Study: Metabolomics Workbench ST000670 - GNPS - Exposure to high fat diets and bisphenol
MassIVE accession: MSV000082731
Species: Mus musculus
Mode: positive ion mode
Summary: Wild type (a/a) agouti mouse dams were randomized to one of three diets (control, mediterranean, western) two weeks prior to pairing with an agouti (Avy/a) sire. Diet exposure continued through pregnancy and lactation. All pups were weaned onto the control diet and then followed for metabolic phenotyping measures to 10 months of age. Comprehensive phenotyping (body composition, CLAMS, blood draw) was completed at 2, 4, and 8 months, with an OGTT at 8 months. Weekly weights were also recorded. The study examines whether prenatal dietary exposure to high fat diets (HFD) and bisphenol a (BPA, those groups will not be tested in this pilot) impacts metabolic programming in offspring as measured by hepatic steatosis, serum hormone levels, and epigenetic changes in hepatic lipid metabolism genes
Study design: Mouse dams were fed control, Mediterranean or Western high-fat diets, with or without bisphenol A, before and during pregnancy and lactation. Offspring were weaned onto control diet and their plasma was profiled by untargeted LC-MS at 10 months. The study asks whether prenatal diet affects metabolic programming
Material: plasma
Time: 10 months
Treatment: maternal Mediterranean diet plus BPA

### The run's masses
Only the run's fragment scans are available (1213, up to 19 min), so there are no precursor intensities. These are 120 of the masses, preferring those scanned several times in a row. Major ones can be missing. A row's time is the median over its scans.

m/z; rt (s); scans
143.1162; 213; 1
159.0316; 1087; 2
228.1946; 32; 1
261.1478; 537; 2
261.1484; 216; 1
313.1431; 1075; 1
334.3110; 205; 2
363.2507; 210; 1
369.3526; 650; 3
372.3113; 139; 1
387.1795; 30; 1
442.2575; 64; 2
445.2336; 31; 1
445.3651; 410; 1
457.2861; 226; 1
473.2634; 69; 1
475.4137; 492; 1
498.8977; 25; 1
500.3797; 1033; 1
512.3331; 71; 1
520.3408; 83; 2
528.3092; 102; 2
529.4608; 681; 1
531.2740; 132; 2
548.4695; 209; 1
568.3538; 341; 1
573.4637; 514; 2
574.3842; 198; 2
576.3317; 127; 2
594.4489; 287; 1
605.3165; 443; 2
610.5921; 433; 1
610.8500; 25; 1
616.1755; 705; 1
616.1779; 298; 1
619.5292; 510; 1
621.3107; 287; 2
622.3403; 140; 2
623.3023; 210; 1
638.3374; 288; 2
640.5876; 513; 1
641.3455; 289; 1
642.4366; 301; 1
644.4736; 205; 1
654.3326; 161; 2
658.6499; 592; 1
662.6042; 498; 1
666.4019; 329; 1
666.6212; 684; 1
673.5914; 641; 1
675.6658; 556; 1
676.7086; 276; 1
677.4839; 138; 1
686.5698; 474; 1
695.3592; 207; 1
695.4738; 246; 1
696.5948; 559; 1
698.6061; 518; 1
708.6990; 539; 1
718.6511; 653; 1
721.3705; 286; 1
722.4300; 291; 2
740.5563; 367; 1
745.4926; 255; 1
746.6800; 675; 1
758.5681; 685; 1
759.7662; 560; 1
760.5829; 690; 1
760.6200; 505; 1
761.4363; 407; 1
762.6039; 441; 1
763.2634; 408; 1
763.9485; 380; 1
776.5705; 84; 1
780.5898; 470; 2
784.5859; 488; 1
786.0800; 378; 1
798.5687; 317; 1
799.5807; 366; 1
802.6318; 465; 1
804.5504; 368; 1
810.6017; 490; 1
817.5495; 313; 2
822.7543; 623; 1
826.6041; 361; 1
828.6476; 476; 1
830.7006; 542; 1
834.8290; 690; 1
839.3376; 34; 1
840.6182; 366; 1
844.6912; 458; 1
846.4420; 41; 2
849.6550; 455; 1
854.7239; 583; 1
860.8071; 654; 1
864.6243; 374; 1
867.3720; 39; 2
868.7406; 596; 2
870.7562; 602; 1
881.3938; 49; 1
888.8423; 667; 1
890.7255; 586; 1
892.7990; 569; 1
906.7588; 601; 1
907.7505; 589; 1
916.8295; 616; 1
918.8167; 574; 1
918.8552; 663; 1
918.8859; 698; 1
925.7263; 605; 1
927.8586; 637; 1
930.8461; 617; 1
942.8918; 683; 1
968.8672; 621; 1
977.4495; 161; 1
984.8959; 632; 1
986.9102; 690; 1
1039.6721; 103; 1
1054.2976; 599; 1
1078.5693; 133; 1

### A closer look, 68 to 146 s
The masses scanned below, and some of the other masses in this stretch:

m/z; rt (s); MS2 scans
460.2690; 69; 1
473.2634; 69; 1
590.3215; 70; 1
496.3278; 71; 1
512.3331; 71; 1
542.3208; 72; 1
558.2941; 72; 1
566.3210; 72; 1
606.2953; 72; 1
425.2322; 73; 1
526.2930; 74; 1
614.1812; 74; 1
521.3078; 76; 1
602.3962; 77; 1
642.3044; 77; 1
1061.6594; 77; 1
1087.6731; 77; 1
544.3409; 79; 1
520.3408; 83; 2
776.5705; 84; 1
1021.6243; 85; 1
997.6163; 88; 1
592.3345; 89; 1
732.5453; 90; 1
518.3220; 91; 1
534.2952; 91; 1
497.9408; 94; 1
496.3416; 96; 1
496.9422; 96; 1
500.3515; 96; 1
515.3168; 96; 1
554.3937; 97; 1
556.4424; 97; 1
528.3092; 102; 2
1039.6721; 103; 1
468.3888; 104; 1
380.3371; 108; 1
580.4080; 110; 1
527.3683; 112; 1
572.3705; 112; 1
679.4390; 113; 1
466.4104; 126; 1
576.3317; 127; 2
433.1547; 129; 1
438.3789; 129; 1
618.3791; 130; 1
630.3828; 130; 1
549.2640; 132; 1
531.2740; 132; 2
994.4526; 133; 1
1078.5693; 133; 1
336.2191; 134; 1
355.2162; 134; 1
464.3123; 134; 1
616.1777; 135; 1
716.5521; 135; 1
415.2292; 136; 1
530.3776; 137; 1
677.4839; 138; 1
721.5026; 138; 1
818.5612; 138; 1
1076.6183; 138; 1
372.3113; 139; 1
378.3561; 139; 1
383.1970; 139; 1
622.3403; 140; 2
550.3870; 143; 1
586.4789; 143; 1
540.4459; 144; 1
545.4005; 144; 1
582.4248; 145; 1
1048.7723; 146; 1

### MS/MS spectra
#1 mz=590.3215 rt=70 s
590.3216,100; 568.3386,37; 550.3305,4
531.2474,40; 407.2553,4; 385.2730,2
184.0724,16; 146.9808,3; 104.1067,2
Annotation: A weak lead: LPC 22:6, C30H50NO7P, [M+Na]+. Estimated probability 0.62.
Fragment ions: 104.1067 C5H14NO+; 146.9808 C2H5NaO4P+; 531.2474 C27H41NaO7P+ loss of C3H9N; 590.3216 C30H50NNaO7P+ (precursor)

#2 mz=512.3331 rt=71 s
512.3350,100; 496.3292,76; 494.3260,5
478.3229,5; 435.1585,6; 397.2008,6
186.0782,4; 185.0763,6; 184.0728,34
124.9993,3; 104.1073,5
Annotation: Best ion formula, uncertain: C24H51NO8P+.

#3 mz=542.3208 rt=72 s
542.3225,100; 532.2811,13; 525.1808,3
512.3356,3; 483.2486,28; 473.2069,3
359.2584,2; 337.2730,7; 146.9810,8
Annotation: C26H50NNaO7P+; most likely C26H50NO7P as [M+Na]+. No structure assigned. Estimated probability 0.92.
Fragment ions: 146.9810 C2H5NaO4P+; 359.2584 C23H35O3+; 483.2486 C23H41NaO7P+ loss of C3H9N; 542.3225 C26H50NNaO7P+ (precursor)

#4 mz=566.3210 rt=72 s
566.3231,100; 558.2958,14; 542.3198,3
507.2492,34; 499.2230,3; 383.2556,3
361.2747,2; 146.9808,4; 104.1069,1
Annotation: C28H50NNaO7P+; most likely C28H50NO7P as [M+Na]+. No structure assigned. Estimated probability 0.98.
Fragment ions: 104.1069 C5H14NO+; 146.9808 C2H5NaO4P+; 361.2747 C23H37O3+; 507.2492 C25H41NaO7P+ loss of C3H9N; 566.3231 C28H50NNaO7P+ (precursor)

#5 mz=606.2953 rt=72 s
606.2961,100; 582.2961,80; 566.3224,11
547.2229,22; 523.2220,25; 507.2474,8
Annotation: Comes out with scan 1, and together they fit one molecule, C30H50NO7P, as [M+Na]+ there and [M+K]+ here. That would make the ion C30H50KNO7P+.

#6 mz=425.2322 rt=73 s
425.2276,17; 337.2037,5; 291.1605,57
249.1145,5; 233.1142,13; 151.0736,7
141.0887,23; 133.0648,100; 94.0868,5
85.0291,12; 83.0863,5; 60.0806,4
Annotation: Low-mass fragments fit 85.0291 C4H5O2+, 83.0863 C6H11+.

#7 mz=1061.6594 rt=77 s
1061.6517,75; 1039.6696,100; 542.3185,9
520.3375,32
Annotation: Ion formula C52H100N2NaO14P2+; adduct and structure open. This ion alone may not settle the call. Some main peaks are unassigned, so the spectrum may be mixed.

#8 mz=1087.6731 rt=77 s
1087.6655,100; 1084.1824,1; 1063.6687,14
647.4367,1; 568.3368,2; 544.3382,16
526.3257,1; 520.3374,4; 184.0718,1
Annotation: Best ion formula, uncertain: C56H101N2O14P2+. This ion alone may not settle the call.

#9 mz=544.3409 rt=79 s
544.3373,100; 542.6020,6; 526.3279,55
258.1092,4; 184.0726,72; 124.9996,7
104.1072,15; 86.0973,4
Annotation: Level 3: LPC 20:4 | C28H50NO7P | [M+H]+.
Fragment ions: 86.0973 C5H12N+; 104.1072 C5H14NO+; 124.9996 C2H6O4P+; 184.0726 C5H15NO4P+; 258.1092 C8H21NO6P+; 526.3279 C28H49NO6P+ loss of H2O; 544.3373 C28H51NO7P+ (precursor)

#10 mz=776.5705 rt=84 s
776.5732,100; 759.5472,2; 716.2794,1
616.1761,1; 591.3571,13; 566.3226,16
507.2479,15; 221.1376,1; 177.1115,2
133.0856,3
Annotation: Best ion formula, uncertain: C38H82NO14+. A better scan would help confirm this.

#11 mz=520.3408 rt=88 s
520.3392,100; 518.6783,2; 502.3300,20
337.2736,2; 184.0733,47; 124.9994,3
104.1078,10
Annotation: lysophosphatidylcholine; LPC 18:2; C26H50NO7P; [M+H]+.
Fragment ions: 104.1078 C5H14NO+; 124.9994 C2H6O4P+; 184.0733 C5H15NO4P+; 337.2736 C21H37O3+; 502.3300 C26H49NO6P+ loss of H2O; 520.3392 C26H51NO7P+ (precursor)

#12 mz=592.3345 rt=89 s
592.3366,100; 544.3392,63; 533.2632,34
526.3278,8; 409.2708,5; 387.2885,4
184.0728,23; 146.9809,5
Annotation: Best ion formula, uncertain: C30H52NNaO7P+. A better scan would help confirm this. Estimated probability 0.63.
Fragment ions: 146.9809 C2H5NaO4P+; 533.2632 C27H43NaO7P+ loss of C3H9N; 592.3366 C30H52NNaO7P+ (precursor)

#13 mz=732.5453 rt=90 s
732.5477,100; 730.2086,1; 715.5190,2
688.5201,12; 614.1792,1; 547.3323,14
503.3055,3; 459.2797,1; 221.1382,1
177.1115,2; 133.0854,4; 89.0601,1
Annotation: C36H78NO13+; most likely C36H74O13 as [M+NH4]+. No structure assigned. Estimated probability 0.74. Likely class: Organooxygen compounds. A better scan would help confirm this.
Chance of each structure for C36H74O13 [M+NH4]+: CCCCCCCCCCCCOCCOCCOCCOCCOCCOCCOCCOCCOCCOCCOCCOCCO, p=0.31; none of these, p=0.69
Fragment ions: 89.0601 C4H9O2+; 133.0854 C6H13O3+; 177.1115 C8H17O4+; 221.1382 C10H21O5+; 459.2797 C20H43O11+; 503.3055 C22H47O12+; 547.3323 C24H51O13+; 715.5190 C36H75O13+ loss of NH3; 732.5477 C36H78NO13+ (precursor)

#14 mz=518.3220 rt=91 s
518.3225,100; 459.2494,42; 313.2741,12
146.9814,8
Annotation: A weak lead: LPC 16:0, C24H50NO7P, [M+Na]+. Estimated probability 0.63.
Fragment ions: 146.9814 C2H5NaO4P+; 313.2741 C19H37O3+; 459.2494 C21H41NaO7P+ loss of C3H9N; 518.3225 C24H50NNaO7P+ (precursor)

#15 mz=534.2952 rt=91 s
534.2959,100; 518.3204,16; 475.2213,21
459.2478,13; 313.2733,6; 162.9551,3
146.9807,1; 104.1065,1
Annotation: Appears at about the same time as scan 14, and together they fit one molecule, C24H50NO7P, as [M+Na]+ there and [M+K]+ here. A weak lead: LPC 16:0, C24H50NO7P, [M+K]+. Estimated probability 0.51.
Fragment ions: 104.1065 C5H14NO+; 162.9551 C2H5KO4P+; 313.2733 C19H37O3+; 475.2213 C21H41KO7P+ loss of C3H9N; 534.2959 C24H50KNO7P+ (precursor)

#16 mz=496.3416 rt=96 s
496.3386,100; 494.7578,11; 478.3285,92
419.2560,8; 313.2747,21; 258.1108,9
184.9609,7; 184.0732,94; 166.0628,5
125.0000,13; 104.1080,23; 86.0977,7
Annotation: Fragments are those of a lysophosphatidylcholine. Mass fits LPC 16:0, C24H50NO7P, as [M+H]+. The spectrum gives chain length, not branching or attachment site.
Fragment ions: 104.1080 C5H14NO+; 125.0000 C2H6O4P+; 166.0628 C5H13NO3P+; 184.0732 C5H15NO4P+; 313.2747 C19H37O3+; 419.2560 C21H40O6P+; 478.3285 C24H49NO6P+ loss of H2O; 496.3386 C24H51NO7P+ (precursor)

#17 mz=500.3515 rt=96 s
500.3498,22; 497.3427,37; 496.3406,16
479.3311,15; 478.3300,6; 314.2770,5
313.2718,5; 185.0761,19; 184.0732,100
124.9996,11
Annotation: Best ion formula, uncertain: C27H51NO5P+. Estimated probability 0.70.
Fragment ions: 124.9996 C2H6O4P+; 184.0732 C5H15NO4P+; 500.3498 C27H51NO5P+ (precursor)

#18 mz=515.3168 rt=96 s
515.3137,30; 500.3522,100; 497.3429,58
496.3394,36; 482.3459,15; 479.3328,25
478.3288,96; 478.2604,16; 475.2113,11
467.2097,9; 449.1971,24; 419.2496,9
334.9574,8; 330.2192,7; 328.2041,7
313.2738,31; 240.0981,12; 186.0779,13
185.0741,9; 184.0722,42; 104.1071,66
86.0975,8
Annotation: Low-mass fragments fit 104.1071 C5H14NO+, 86.0975 C5H12N+. Often a marker: 104.1071 (choline); isomers are possible.

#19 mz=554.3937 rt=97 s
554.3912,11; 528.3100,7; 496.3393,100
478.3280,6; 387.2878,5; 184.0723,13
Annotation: Best ion formula, uncertain: C26H57N3O7P+. A better scan would help confirm this. Estimated probability 0.71.
Fragment ions: 478.3280 C24H49NO6P+ loss of C2H8N2O; 496.3393 C24H51NO7P+ loss of C2H6N2; 554.3912 C26H57N3O7P+ (precursor)

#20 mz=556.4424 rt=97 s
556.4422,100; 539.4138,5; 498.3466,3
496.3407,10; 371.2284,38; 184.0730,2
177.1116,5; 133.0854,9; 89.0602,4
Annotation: Tentatively Octaethylene glycol monododecyl ether, CCCCCCCCCCCCOCCOCCOCCOCCOCCOCCOCCOCCO or a related isomer (C28H58O9, [M+NH4]+). Estimated probability 0.51.
Chance of each structure for C28H58O9 [M+NH4]+: Octaethylene glycol monododecyl ether, CCCCCCCCCCCCOCCOCCOCCOCCOCCOCCOCCOCCO, p=0.41; none of these, p=0.59
Fragment ions: 89.0602 C4H9O2+; 133.0854 C6H13O3+; 177.1116 C8H17O4+; 371.2284 C16H35O9+; 539.4138 C28H59O9+ loss of NH3; 556.4422 C28H62NO9+ (precursor)

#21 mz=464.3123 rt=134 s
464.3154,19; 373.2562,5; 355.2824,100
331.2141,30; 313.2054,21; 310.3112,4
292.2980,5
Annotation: Candidate ion formulas, none certain: C25H42N3O5+ 0.17.

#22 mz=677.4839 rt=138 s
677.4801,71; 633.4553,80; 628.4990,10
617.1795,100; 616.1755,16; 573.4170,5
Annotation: Best ion formula, uncertain: C34H70NaO11+. This ion alone may not settle the call.

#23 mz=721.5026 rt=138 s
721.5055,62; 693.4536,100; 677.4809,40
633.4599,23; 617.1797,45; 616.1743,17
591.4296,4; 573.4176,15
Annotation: Best ion formula, uncertain: C36H74NaO12+. This ion alone may not settle the call. Some main peaks are unassigned, so the spectrum may be mixed.

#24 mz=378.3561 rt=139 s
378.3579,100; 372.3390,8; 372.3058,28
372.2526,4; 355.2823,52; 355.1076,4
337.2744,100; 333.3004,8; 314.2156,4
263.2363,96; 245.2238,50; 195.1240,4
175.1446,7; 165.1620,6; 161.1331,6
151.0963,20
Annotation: Best ion formula, uncertain: C21H48NO4+. A better scan would help confirm this.

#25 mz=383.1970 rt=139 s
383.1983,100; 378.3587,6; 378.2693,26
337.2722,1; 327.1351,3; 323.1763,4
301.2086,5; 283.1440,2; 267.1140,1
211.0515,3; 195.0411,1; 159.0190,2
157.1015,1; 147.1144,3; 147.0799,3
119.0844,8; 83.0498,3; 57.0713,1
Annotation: Precursor loses C4H8 to 327.1351, C2H4O2 to 323.1763. Low-mass fragments fit 83.0498 C5H7O+.

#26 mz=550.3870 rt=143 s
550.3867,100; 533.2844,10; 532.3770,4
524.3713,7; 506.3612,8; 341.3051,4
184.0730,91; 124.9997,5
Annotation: Probably LPC 20:1, C28H56NO7P, as [M+H]+. A better scan would help confirm this. Estimated probability 0.70.
Fragment ions: 124.9997 C2H6O4P+; 184.0730 C5H15NO4P+; 341.3051 C21H41O3+; 506.3612 C26H53NO6P+ loss of C2H4O; 524.3713 C26H55NO7P+ loss of C2H2; 532.3770 C28H55NO6P+ loss of H2O; 550.3867 C28H57NO7P+ (precursor)

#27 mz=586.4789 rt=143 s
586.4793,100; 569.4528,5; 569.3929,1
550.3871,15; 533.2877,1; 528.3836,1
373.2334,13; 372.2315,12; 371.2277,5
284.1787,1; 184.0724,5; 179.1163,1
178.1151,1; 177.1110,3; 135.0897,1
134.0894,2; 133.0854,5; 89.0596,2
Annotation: Precursor loses NH3 to 569.4528. Low-mass fragments fit 89.0596 C4H9O2+.

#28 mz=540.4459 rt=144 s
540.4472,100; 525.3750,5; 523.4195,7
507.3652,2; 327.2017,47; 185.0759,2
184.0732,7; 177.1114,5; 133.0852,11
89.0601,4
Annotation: C28H62NO8+; most likely C28H58O8 as [M+NH4]+. No structure assigned. Estimated probability 0.86.
Chance of each structure for C28H58O8 [M+NH4]+: CCCCCCCCCCCCCCOCCOCCOCCOCCOCCOCCOCCO, p=0.26; CCCCCCCCCCCCC(C)OCCOCCOCCOCCOCCOCCOCCO (in silico), p=0.06; none of these, p=0.68
Fragment ions: 327.2017 C14H31O8+; 523.4195 C28H59O8+ loss of NH3; 540.4472 C28H62NO8+ (precursor)

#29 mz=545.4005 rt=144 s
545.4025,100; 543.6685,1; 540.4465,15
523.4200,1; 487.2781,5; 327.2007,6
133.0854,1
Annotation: Elutes with scan 28, and the two masses fit one molecule, C28H58O8, as [M+NH4]+ there and [M+Na]+ here. That would make the ion C28H58NaO8+.

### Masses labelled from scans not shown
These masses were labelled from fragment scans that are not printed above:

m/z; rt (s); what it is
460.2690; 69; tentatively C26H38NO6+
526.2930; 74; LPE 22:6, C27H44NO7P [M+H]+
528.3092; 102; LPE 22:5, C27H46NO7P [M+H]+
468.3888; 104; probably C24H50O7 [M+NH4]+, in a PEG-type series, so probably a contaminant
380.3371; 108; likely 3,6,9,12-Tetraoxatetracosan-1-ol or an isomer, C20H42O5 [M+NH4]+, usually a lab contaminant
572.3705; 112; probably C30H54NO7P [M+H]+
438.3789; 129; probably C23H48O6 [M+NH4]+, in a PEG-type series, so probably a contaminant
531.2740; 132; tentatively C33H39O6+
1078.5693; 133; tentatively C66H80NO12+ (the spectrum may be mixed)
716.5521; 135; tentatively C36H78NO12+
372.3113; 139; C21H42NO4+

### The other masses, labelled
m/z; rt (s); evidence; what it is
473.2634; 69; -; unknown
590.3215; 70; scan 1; tentatively LPC 22:6, C30H50NO7P [M+Na]+
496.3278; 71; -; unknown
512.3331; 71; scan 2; tentatively C24H51NO8P+
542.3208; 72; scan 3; probably C26H50NO7P [M+Na]+
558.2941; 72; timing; probably [M+K]+ of the molecule that gives 542.3208 (C26H50NO7P)
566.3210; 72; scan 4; probably C28H50NO7P [M+Na]+
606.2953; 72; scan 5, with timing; probably [M+K]+ of the molecule that gives 590.3215 (tentatively LPC 22:6)
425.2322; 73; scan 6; unknown
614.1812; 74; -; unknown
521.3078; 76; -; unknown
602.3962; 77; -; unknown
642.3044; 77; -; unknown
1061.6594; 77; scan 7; probably C52H100N2NaO14P2+ (the spectrum may be mixed)
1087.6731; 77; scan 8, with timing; probably [2M+H]+ of the molecule that gives 544.3409 (LPC 20:4)
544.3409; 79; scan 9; LPC 20:4, C28H50NO7P [M+H]+
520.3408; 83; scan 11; LPC 18:2, C26H50NO7P [M+H]+
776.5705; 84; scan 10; tentatively C38H82NO14+
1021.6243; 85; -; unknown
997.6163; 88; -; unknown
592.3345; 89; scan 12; tentatively C30H52NNaO7P+
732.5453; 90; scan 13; probably C36H74O13 [M+NH4]+
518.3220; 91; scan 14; tentatively LPC 16:0, C24H50NO7P [M+Na]+
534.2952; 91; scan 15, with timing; probably [M+K]+ of the molecule that gives 496.3416 (LPC 16:0)
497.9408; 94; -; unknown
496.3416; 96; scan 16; LPC 16:0, C24H50NO7P [M+H]+
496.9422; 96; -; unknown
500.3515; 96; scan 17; tentatively C27H51NO5P+
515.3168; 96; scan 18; unknown
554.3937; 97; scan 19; tentatively C26H57N3O7P+
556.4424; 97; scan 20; tentatively Octaethylene glycol monododecyl ether or an isomer, C28H58O9 [M+NH4]+, usually a lab contaminant
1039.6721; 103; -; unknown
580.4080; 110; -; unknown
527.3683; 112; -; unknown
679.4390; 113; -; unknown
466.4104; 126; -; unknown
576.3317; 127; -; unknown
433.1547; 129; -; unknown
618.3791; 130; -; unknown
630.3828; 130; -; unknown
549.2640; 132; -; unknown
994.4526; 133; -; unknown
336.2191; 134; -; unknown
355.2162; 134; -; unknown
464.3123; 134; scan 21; unknown
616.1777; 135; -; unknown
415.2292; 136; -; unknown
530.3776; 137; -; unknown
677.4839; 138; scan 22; tentatively C34H70NaO11+
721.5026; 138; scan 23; tentatively C36H74NaO12+ (the spectrum may be mixed)
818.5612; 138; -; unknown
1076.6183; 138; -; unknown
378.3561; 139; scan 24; tentatively C21H48NO4+
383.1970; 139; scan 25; unknown
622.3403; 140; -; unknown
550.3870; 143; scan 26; likely LPC 20:1, C28H56NO7P [M+H]+
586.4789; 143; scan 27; unknown
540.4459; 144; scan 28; probably C28H58O8 [M+NH4]+, in a PEG-type series, so probably a contaminant
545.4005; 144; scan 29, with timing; probably [M+Na]+ of the molecule that gives 540.4459 (C28H58O8), in a PEG-type series, so probably a contaminant
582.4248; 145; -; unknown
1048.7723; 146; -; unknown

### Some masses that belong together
- At 70 s, 2 masses probably come from one molecule, tentatively LPC 22:6 (C30H50NO7P): 590.3215 [M+Na]+ and 606.2953 [M+K]+.
- At 72 s, 2 masses probably come from one molecule, C26H50NO7P: 542.3208 [M+Na]+ and 558.2941 [M+K]+.
- At 79 s, 2 masses probably come from one molecule, LPC 20:4 (C28H50NO7P): 544.3409 [M+H]+ and 1087.6731 [2M+H]+.
- At 96 s, 2 masses probably come from one molecule, LPC 16:0 (C24H50NO7P): 496.3416 [M+H]+ and 534.2952 [M+K]+.
- At 144 s, 2 masses probably come from one molecule, C28H58O8, in a PEG-type series, so probably a contaminant: 540.4459 [M+NH4]+ and 545.4005 [M+Na]+.